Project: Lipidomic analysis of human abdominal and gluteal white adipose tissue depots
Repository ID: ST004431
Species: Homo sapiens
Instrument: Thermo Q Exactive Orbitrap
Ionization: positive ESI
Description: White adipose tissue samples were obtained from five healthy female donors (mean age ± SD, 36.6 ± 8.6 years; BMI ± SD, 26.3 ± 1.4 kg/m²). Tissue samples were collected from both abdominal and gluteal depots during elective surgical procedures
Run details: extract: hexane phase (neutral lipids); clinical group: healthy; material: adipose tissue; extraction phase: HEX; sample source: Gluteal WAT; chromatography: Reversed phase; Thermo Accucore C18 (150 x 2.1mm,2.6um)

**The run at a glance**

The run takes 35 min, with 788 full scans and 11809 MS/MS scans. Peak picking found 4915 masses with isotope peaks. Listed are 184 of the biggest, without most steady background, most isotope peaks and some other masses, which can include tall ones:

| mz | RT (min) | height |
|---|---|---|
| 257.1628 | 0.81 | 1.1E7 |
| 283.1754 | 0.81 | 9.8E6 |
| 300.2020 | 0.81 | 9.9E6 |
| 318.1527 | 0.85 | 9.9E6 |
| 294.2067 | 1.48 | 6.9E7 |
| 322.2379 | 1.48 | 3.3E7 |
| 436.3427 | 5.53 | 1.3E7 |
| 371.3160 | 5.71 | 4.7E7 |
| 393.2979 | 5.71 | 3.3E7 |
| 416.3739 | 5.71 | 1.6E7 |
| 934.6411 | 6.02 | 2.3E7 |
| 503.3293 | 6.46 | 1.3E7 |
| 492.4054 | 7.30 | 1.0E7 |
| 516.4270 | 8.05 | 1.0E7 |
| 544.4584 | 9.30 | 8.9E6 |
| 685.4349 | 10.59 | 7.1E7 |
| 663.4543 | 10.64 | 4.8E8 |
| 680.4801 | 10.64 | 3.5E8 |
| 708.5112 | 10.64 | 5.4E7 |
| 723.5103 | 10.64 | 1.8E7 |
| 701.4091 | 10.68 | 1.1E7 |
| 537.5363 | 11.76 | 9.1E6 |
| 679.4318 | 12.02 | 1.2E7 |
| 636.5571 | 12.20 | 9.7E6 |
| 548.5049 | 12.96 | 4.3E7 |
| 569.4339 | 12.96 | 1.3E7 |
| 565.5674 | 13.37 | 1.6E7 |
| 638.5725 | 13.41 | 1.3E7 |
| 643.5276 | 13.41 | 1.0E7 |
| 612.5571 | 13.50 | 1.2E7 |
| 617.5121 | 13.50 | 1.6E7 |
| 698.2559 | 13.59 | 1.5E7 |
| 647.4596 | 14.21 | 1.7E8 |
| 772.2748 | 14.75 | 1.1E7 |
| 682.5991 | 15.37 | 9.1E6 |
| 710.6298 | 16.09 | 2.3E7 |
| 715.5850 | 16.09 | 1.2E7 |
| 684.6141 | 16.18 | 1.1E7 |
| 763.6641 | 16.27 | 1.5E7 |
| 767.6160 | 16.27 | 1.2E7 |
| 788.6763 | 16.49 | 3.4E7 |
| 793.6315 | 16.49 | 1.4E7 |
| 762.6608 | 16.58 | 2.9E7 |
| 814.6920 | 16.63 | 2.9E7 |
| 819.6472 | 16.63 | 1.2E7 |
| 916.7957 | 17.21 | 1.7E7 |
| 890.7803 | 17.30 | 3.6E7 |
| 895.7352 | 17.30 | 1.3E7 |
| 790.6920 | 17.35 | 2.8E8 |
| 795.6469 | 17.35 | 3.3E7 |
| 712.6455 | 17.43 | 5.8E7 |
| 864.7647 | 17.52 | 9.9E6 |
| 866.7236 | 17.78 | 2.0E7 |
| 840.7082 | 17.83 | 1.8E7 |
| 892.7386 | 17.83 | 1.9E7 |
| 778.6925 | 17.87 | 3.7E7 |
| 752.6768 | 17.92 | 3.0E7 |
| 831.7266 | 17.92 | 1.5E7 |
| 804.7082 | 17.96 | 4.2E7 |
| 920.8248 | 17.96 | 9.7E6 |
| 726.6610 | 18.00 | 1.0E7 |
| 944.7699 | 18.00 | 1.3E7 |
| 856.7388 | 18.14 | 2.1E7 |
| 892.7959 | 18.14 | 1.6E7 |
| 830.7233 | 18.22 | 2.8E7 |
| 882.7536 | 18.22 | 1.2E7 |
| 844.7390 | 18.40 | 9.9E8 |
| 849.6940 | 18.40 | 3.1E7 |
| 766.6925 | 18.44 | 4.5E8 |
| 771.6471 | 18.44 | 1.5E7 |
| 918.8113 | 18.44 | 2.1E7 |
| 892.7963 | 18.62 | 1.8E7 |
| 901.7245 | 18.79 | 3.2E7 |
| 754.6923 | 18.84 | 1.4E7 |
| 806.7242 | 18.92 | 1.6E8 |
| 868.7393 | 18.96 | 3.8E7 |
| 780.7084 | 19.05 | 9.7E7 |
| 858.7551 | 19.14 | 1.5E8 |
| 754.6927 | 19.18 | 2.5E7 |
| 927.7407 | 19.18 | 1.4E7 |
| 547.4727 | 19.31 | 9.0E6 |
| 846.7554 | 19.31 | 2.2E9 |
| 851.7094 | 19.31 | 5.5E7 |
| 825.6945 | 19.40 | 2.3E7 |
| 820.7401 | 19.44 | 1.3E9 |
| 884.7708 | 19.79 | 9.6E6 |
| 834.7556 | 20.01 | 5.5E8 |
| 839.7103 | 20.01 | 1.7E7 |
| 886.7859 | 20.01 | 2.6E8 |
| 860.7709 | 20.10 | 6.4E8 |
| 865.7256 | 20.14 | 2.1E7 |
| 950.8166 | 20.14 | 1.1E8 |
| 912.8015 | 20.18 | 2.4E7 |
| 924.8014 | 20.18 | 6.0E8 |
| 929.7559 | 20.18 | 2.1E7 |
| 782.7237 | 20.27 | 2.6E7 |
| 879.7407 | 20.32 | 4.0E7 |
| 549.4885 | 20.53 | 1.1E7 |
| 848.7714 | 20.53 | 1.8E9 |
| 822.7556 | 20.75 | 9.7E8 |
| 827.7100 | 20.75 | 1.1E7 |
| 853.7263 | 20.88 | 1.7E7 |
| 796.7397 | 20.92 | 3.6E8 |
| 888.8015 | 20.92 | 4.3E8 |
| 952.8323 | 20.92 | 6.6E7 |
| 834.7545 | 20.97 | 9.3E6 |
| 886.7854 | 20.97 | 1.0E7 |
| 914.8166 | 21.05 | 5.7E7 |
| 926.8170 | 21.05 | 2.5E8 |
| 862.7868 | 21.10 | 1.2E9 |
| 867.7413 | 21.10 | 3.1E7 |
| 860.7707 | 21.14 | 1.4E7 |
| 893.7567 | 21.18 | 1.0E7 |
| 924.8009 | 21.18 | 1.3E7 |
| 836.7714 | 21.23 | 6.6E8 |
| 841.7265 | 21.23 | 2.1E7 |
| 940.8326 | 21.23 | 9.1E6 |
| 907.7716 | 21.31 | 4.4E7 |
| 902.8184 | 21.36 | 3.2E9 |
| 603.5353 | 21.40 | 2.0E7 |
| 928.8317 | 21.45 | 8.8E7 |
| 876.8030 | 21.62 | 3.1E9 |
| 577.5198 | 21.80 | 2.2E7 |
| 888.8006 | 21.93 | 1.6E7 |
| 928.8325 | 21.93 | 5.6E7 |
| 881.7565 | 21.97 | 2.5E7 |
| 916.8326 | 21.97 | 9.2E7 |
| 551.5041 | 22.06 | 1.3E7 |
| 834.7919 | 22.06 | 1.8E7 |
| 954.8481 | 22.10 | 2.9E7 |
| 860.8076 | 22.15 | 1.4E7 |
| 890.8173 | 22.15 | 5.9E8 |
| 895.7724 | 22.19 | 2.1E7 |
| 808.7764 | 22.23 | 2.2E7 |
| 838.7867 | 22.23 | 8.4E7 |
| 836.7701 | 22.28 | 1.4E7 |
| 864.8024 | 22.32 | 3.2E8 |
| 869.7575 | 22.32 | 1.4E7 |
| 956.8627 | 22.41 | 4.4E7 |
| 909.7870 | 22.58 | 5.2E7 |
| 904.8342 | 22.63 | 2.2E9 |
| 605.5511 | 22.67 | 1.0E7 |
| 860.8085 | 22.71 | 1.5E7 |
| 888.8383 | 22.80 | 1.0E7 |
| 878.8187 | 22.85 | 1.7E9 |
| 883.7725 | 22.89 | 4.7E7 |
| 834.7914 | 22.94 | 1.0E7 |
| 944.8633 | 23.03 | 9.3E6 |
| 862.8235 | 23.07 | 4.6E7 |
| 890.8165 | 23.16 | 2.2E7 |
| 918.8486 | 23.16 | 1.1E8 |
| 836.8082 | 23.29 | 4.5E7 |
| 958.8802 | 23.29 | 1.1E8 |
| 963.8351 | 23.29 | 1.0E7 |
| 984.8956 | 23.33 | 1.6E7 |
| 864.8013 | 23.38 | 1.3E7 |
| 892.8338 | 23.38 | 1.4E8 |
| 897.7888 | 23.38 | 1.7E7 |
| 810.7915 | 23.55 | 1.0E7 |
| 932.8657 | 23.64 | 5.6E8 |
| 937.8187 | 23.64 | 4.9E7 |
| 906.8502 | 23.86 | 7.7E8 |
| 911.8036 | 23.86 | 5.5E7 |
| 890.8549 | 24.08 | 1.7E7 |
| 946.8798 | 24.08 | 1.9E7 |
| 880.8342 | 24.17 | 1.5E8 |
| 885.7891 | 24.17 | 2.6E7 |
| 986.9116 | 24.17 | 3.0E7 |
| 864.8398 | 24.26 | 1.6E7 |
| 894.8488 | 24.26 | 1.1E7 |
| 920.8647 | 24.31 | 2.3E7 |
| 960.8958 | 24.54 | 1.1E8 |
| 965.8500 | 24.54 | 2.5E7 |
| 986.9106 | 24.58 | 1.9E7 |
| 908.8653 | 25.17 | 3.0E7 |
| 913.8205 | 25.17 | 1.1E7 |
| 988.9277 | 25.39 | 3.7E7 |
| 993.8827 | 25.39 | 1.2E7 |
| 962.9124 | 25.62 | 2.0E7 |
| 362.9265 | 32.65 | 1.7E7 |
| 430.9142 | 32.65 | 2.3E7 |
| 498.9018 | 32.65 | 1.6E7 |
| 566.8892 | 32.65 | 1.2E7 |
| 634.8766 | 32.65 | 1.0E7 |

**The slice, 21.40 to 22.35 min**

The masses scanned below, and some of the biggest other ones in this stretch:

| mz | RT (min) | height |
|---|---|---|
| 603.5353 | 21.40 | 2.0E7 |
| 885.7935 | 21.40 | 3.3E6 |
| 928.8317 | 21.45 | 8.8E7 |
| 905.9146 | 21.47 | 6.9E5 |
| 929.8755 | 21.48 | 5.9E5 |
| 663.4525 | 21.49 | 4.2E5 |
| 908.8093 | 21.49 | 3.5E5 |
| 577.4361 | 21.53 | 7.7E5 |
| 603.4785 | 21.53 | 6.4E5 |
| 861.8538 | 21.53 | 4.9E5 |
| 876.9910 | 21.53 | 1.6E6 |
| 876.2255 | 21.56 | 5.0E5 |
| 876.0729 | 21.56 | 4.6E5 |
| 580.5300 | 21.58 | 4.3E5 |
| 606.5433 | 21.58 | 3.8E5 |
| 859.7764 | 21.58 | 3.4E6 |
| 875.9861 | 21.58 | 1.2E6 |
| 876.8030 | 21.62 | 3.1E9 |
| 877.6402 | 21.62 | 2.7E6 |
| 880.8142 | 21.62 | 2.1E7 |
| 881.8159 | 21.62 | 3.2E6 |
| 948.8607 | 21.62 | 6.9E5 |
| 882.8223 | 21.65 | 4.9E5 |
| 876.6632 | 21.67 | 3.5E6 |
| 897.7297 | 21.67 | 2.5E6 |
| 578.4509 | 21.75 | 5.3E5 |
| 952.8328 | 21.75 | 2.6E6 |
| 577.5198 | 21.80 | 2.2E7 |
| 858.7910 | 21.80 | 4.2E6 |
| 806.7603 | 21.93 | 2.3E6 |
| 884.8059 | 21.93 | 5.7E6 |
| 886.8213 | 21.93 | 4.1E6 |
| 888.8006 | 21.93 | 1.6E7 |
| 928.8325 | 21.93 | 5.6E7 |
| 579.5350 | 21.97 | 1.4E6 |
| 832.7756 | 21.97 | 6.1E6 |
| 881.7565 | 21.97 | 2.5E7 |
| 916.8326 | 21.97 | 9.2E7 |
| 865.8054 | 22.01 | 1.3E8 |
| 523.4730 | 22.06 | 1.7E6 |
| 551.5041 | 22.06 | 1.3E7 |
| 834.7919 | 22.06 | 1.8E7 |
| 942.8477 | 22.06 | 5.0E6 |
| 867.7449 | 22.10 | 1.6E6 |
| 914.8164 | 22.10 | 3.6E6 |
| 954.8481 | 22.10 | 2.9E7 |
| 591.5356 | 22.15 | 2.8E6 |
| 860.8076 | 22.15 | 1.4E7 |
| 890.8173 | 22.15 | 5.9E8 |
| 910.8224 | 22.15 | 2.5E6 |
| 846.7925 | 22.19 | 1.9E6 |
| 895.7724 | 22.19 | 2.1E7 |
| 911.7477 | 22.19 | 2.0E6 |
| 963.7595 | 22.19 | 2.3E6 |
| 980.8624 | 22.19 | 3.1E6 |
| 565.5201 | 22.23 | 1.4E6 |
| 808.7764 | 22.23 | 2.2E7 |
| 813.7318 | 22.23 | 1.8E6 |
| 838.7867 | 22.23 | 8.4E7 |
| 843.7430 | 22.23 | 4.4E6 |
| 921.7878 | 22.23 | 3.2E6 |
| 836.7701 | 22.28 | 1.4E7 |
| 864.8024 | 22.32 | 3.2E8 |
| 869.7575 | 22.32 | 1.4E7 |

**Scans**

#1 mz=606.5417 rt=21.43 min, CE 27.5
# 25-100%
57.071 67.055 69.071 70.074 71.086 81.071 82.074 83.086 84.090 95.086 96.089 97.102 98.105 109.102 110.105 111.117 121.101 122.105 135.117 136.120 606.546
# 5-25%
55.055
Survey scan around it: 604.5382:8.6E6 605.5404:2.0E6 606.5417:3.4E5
Low-mass fragments fit 111.117 C8H15+, 109.102 C8H13+, 97.102 C7H13+, 95.086 C7H11+, 83.086 C6H11+, 81.071 C6H9+, 71.086 C5H11+, 69.071 C5H9+, 67.055 C5H7+.

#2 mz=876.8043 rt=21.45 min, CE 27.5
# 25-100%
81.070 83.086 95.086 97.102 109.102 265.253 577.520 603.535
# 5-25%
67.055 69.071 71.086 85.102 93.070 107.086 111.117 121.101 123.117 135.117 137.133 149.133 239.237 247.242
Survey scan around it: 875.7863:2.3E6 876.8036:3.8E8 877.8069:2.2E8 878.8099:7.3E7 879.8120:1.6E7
triacylglycerol; TG 52:2; C55H102O6; [M+NH4]+.
Peak assignments:
67.055 C5H7+
69.071 C5H9+
71.086 C5H11+
81.070 C6H9+
83.086 C6H11+
85.102 C6H13+
93.070 C7H9+
95.086 C7H11+
97.102 C7H13+
107.086 C8H11+
109.102 C8H13+
111.117 C8H15+
137.133 C10H17+
577.520 C37H69O4+

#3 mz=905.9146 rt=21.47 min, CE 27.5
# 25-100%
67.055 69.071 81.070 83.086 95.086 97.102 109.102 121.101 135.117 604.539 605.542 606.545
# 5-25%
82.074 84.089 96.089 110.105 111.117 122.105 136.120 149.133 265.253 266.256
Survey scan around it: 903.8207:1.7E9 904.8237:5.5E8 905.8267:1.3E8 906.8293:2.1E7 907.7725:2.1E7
Low-mass fragments fit 111.117 C8H15+, 109.102 C8H13+, 97.102 C7H13+, 95.086 C7H11+, 83.086 C6H11+, 81.070 C6H9+, 69.071 C5H9+, 67.055 C5H7+. The spectrum may be mixed.

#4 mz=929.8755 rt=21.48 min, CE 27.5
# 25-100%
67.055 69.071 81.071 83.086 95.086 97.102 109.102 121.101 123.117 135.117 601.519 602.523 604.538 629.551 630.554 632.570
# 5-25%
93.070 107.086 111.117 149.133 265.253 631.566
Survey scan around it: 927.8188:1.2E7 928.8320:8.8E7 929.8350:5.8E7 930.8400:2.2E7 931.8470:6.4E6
Low-mass fragments fit 111.117 C8H15+, 109.102 C8H13+, 107.086 C8H11+, 97.102 C7H13+, 95.086 C7H11+, 93.070 C7H9+, 83.086 C6H11+, 81.071 C6H9+, 69.071 C5H9+, 67.055 C5H7+. The spectrum may be mixed.

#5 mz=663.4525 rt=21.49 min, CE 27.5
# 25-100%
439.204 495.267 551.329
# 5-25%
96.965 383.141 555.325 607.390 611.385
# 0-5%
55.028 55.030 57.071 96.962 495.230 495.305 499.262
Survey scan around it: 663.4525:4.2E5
Likely Tris(2,4-di-tert-butylphenyl)phosphate, CC(C)(C)c1ccc(OP(=O)(Oc2ccc(C(C)(C)C)cc2C(C)(C)C)Oc2ccc(C(C)(C)C)cc2C(C)(C)C)c(C(C)(C)C)c1 (C42H63O4P, [M+H]+). Confidence 0.76.
Peak assignments:
383.141 C22H24O4P+
439.204 C26H32O4P+
495.267 C30H40O4P+
551.329 C34H48O4P+
Ranked candidates for C42H63O4P [M+H]+:
0.76 Tris(2,4-di-tert-butylphenyl)phosphate, CC(C)(C)c1ccc(OP(=O)(Oc2ccc(C(C)(C)C)cc2C(C)(C)C)Oc2ccc(C(C)(C)C)cc2C(C)(C)C)c(C(C)(C)C)c1
0.04 tris(3,5-ditert-butylphenyl) phosphate, CC(C)(C)c1cc(OP(=O)(Oc2cc(C(C)(C)C)cc(C(C)(C)C)c2)Oc2cc(C(C)(C)C)cc(C(C)(C)C)c2)cc(C(C)(C)C)c1
0.20 none of these

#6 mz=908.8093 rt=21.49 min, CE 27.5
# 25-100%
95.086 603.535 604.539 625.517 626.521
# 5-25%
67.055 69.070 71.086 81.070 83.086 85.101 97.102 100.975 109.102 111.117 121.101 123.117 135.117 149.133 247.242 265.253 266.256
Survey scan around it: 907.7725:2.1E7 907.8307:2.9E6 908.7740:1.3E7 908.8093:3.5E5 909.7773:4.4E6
Ion formula probably C59H106NO5+. Another ion of the same compound would help confirm this. The spectrum may be mixed.

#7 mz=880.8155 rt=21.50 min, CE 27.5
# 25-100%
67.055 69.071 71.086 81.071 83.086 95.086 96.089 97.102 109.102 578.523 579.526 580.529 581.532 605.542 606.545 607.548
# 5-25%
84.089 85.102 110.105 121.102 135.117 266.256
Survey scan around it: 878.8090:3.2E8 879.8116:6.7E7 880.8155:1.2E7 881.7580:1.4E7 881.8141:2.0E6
Low-mass fragments fit 109.102 C8H13+, 97.102 C7H13+, 95.086 C7H11+, 85.102 C6H13+, 83.086 C6H11+, 81.071 C6H9+, 71.086 C5H11+, 69.071 C5H9+, 67.055 C5H7+.

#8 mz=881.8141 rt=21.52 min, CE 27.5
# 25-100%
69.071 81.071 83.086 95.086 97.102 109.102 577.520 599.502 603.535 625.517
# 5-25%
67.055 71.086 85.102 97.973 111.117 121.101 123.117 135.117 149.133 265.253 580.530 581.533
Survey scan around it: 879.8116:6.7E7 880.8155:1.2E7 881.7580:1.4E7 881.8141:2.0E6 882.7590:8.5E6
Low-mass fragments fit 111.117 C8H15+, 109.102 C8H13+, 97.102 C7H13+, 95.086 C7H11+, 85.102 C6H13+, 83.086 C6H11+, 81.071 C6H9+, 71.086 C5H11+, 69.071 C5H9+, 67.055 C5H7+. The spectrum may be mixed.

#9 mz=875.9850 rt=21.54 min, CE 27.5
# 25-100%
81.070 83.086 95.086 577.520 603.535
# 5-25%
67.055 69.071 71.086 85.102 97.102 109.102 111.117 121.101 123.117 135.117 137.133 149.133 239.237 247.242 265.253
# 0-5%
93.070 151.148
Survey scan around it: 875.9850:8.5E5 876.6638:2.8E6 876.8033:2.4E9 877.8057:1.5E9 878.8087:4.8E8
Low-mass fragments fit 137.133 C10H17+, 111.117 C8H15+, 109.102 C8H13+, 97.102 C7H13+, 95.086 C7H11+, 85.102 C6H13+, 83.086 C6H11+, 81.070 C6H9+, 71.086 C5H11+, 69.071 C5H9+, 67.055 C5H7+. The spectrum may be mixed.

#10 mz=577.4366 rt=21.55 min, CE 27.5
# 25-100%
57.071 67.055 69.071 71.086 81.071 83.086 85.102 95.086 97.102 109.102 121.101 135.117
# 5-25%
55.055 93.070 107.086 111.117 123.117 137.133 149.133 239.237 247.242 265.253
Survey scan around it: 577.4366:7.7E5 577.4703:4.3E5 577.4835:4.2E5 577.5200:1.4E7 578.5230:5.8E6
Low-mass fragments fit 137.133 C10H17+, 111.117 C8H15+, 109.102 C8H13+, 107.086 C8H11+, 97.102 C7H13+, 95.086 C7H11+, 93.070 C7H9+, 85.102 C6H13+, 83.086 C6H11+, 81.071 C6H9+, 71.086 C5H11+, 69.071 C5H9+, 67.055 C5H7+. The spectrum may be mixed.

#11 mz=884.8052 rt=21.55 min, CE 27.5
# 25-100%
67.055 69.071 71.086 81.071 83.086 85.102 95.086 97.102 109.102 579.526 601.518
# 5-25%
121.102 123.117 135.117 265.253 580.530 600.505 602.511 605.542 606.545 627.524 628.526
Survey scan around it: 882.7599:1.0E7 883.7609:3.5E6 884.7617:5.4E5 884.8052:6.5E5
Low-mass fragments fit 109.102 C8H13+, 97.102 C7H13+, 95.086 C7H11+, 85.102 C6H13+, 83.086 C6H11+, 81.071 C6H9+, 71.086 C5H11+, 69.071 C5H9+, 67.055 C5H7+.

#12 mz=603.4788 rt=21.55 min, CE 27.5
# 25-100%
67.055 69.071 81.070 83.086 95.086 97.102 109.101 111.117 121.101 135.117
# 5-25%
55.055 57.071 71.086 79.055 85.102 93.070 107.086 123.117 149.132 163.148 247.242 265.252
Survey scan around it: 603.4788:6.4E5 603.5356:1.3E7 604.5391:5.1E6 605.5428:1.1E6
Tentative formulas, best first: C41H63O3+, score 0.47. Low-mass fragments fit 111.117 C8H15+, 109.101 C8H13+, 107.086 C8H11+, 97.102 C7H13+, 95.086 C7H11+, 93.070 C7H9+, 85.102 C6H13+, 83.086 C6H11+, 81.070 C6H9+, 79.055 C6H7+, 71.086 C5H11+, 69.071 C5H9+, 67.055 C5H7+, 57.071 C4H9+, 55.055 C4H7+. The spectrum may be mixed.

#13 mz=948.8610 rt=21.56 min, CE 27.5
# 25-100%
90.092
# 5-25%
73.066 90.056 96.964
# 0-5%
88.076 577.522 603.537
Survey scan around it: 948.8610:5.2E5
Low-mass fragments fit 90.092 C4H12NO+, 90.056 C3H8NO2+, 73.066 C4H9O+.

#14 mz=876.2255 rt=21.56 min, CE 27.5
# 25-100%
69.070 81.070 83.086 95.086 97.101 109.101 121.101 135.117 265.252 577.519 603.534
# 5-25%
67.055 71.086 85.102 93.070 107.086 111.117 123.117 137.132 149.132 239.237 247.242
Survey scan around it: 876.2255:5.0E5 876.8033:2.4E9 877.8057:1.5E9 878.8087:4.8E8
Low-mass fragments fit 111.117 C8H15+, 109.101 C8H13+, 107.086 C8H11+, 97.101 C7H13+, 95.086 C7H11+, 93.070 C7H9+, 85.102 C6H13+, 83.086 C6H11+, 81.070 C6H9+, 71.086 C5H11+, 69.070 C5H9+, 67.055 C5H7+. The spectrum may be mixed.

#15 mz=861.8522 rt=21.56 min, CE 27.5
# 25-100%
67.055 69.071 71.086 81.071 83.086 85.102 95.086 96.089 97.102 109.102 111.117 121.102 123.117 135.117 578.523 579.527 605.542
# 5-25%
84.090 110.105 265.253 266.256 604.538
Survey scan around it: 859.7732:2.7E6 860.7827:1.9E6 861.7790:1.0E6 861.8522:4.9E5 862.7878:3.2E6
Low-mass fragments fit 111.117 C8H15+, 109.102 C8H13+, 97.102 C7H13+, 95.086 C7H11+, 85.102 C6H13+, 83.086 C6H11+, 81.071 C6H9+, 71.086 C5H11+, 69.071 C5H9+, 67.055 C5H7+. The spectrum may be mixed.

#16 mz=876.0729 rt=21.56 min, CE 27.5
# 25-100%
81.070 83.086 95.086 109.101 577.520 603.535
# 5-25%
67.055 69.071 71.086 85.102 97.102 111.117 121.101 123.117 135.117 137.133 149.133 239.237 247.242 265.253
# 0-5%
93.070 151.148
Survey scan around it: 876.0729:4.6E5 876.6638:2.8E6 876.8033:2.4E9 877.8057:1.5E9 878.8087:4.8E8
Low-mass fragments fit 137.133 C10H17+, 111.117 C8H15+, 109.101 C8H13+, 97.102 C7H13+, 95.086 C7H11+, 85.102 C6H13+, 83.086 C6H11+, 81.070 C6H9+, 71.086 C5H11+, 69.071 C5H9+, 67.055 C5H7+. The spectrum may be mixed.

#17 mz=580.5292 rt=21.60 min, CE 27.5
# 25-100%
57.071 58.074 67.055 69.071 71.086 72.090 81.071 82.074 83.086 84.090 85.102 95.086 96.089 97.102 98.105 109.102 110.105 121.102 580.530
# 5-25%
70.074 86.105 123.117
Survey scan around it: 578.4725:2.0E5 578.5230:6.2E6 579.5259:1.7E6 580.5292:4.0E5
Low-mass fragments fit 109.102 C8H13+, 97.102 C7H13+, 95.086 C7H11+, 85.102 C6H13+, 83.086 C6H11+, 81.071 C6H9+, 71.086 C5H11+, 69.071 C5H9+, 67.055 C5H7+.

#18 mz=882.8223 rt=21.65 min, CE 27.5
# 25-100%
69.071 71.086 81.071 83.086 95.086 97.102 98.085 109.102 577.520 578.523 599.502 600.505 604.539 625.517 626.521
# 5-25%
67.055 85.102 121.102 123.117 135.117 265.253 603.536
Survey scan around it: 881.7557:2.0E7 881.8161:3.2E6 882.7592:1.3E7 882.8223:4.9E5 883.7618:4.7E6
Low-mass fragments fit 109.102 C8H13+, 97.102 C7H13+, 95.086 C7H11+, 85.102 C6H13+, 83.086 C6H11+, 81.071 C6H9+, 71.086 C5H11+, 69.071 C5H9+, 67.055 C5H7+. The spectrum may be mixed.

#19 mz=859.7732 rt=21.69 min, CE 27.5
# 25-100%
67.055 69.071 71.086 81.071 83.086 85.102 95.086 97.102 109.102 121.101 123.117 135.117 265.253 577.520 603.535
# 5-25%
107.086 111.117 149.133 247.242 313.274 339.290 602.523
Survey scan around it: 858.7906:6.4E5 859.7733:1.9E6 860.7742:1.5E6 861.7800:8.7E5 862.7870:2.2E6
This mass peaks at the same time as that of scan 2, and the two masses fit one molecule, C55H102O6, as [M+NH4]+ there and [M+H]+ here. The ion is then C55H103O6+.
Peak assignments:
67.055 C5H7+
69.071 C5H9+
71.086 C5H11+
81.071 C6H9+
83.086 C6H11+
85.102 C6H13+
95.086 C7H11+
97.102 C7H13+
107.086 C8H11+
109.102 C8H13+
111.117 C8H15+
247.242 C18H31+
265.253 C18H33O+
577.520 C37H69O4+
603.535 C39H71O4+

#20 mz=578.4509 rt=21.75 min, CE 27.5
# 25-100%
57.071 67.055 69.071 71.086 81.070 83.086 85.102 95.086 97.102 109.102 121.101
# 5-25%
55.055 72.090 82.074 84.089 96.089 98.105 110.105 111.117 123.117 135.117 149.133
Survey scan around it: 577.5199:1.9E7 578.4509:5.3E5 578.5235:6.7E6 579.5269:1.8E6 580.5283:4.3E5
Low-mass fragments fit 111.117 C8H15+, 109.102 C8H13+, 97.102 C7H13+, 95.086 C7H11+, 85.102 C6H13+, 83.086 C6H11+, 81.070 C6H9+, 71.086 C5H11+, 69.071 C5H9+, 67.055 C5H7+. The spectrum may be mixed.

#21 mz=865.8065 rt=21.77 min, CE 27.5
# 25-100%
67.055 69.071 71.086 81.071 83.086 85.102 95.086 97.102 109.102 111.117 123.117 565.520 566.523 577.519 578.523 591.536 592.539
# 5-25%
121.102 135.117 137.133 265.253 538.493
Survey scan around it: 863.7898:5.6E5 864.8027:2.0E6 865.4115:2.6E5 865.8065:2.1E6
Ion formula probably C54H106NO6+.

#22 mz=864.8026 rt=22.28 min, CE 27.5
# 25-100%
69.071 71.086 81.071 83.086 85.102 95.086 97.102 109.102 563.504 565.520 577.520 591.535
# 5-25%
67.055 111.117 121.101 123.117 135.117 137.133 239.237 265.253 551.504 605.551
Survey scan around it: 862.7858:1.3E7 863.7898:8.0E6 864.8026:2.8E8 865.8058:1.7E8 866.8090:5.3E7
[M+NH4]+ of TG 51:1, C54H102O6 (rule-based lipid annotation).
Peak assignments:
67.055 C5H7+
69.071 C5H9+
71.086 C5H11+
81.071 C6H9+
83.086 C6H11+
85.102 C6H13+
95.086 C7H11+
97.102 C7H13+
109.102 C8H13+
111.117 C8H15+
137.133 C10H17+
239.237 C16H31O+
265.253 C18H33O+
551.504 C35H67O4+
563.504 C36H67O4+
565.520 C36H69O4+
577.520 C37H69O4+
591.535 C38H71O4+
605.551 C39H73O4+

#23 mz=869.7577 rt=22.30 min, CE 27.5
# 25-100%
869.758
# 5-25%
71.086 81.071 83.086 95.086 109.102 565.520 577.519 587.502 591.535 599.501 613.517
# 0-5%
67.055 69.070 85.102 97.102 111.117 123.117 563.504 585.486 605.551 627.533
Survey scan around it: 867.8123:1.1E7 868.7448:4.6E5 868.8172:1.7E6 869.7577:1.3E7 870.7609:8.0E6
Comes out with scan 22, and the two masses fit one molecule, C54H102O6, as [M+NH4]+ there and [M+Na]+ here. So this ion is probably C54H102NaO6+.
Peak assignments:
67.055 C5H7+
69.070 C5H9+
71.086 C5H11+
81.071 C6H9+
83.086 C6H11+
85.102 C6H13+
95.086 C7H11+
97.102 C7H13+
109.102 C8H13+
111.117 C8H15+
585.486 C36H66NaO4+
587.502 C36H68NaO4+
599.501 C37H68NaO4+
869.758 C54H102NaO6+ (precursor)

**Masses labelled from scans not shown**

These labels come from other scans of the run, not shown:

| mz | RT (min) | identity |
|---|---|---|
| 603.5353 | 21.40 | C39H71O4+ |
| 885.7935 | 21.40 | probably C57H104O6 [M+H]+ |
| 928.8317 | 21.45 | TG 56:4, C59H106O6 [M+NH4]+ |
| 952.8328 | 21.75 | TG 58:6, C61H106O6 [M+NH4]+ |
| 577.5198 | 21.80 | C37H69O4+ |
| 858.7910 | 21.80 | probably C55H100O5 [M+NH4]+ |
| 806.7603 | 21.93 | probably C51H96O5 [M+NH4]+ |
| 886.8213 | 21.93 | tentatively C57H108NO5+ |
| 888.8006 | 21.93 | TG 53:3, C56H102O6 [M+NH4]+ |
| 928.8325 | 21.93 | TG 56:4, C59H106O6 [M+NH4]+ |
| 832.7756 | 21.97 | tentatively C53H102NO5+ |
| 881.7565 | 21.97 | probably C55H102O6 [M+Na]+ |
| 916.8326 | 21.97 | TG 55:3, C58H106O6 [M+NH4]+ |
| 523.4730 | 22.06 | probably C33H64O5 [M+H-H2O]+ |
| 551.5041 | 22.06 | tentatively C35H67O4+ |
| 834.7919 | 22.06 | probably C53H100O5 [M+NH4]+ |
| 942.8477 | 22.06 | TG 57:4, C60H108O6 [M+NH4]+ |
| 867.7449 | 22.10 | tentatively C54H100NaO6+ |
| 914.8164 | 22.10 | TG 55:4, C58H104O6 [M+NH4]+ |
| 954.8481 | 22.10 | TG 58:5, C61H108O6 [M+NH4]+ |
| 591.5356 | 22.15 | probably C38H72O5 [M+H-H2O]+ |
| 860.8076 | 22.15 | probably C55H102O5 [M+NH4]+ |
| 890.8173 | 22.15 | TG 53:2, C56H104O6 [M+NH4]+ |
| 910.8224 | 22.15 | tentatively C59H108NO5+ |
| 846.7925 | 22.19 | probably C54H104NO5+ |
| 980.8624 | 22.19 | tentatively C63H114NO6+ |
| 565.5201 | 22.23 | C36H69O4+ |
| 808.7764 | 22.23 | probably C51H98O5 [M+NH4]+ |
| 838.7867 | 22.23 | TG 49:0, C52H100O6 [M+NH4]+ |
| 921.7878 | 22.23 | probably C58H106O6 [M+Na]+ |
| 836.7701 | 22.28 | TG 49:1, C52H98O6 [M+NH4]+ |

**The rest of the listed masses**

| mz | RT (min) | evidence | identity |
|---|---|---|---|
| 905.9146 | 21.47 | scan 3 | no label |
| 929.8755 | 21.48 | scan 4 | no label |
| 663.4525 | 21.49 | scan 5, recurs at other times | likely Tris(2,4-di-tert-butylphenyl)phosphate, C42H63O4P [M+H]+, usually a lab contaminant (perhaps background, or a peak's tail) |
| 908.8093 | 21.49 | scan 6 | tentatively C59H106NO5+ (the spectrum may be mixed) |
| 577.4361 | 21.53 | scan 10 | no label |
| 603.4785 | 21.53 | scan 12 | no label |
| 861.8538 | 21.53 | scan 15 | no label |
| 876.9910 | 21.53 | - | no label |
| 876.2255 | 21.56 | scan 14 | no label |
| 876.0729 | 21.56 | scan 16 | no label |
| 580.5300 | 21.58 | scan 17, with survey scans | probably an isotope peak of 577.5198 |
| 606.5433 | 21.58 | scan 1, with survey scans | probably an isotope peak of 603.5353 |
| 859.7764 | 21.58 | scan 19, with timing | probably [M+H]+ of the molecule that gives 876.8030 (TG 52:2) |
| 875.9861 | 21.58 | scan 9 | no label |
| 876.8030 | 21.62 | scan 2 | TG 52:2, C55H102O6 [M+NH4]+ |
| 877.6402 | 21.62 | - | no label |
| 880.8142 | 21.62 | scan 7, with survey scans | probably an isotope peak of 876.8030 |
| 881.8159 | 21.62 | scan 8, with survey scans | probably an isotope peak of 876.8030 |
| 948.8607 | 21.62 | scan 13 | no label |
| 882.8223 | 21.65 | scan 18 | no label |
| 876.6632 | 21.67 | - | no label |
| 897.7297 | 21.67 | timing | probably [M+K]+ of the molecule that gives 876.8030 (TG 52:2) |
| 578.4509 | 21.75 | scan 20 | no label |
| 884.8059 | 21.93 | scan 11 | no label |
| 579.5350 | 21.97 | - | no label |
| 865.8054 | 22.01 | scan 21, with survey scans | probably an isotope peak of 864.8020 |
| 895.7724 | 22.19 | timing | probably [M+Na]+ of the molecule that gives 890.8173 (TG 53:2) |
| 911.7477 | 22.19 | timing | probably [M+K]+ of the molecule that gives 890.8173 (TG 53:2) |
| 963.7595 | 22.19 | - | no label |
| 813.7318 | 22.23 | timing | probably [M+Na]+ of the molecule that gives 808.7764 (C51H98O5) |
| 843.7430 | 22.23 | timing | probably [M+Na]+ of the molecule that gives 838.7867 (TG 49:0) |
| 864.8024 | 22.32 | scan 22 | TG 51:1, C54H102O6 [M+NH4]+ |
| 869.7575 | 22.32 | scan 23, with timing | probably [M+Na]+ of the molecule that gives 864.8024 (TG 51:1) |

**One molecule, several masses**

- At 21.62 min, 3 masses probably come from one molecule, TG 52:2 (C55H102O6): 876.8030 [M+NH4]+, 859.7764 [M+H]+ and 897.7297 [M+K]+.
- At 22.15 min, 3 masses probably come from one molecule, TG 53:2 (C56H104O6): 890.8173 [M+NH4]+, 895.7724 [M+Na]+ and 911.7477 [M+K]+.
- At 22.23 min, 2 masses probably come from one molecule, TG 49:0 (C52H100O6): 838.7867 [M+NH4]+ and 843.7430 [M+Na]+.
- At 22.23 min, 2 masses probably come from one molecule, C51H98O5: 808.7764 [M+NH4]+ and 813.7318 [M+Na]+.
- At 22.32 min, 2 masses probably come from one molecule, TG 51:1 (C54H102O6): 864.8024 [M+NH4]+ and 869.7575 [M+Na]+.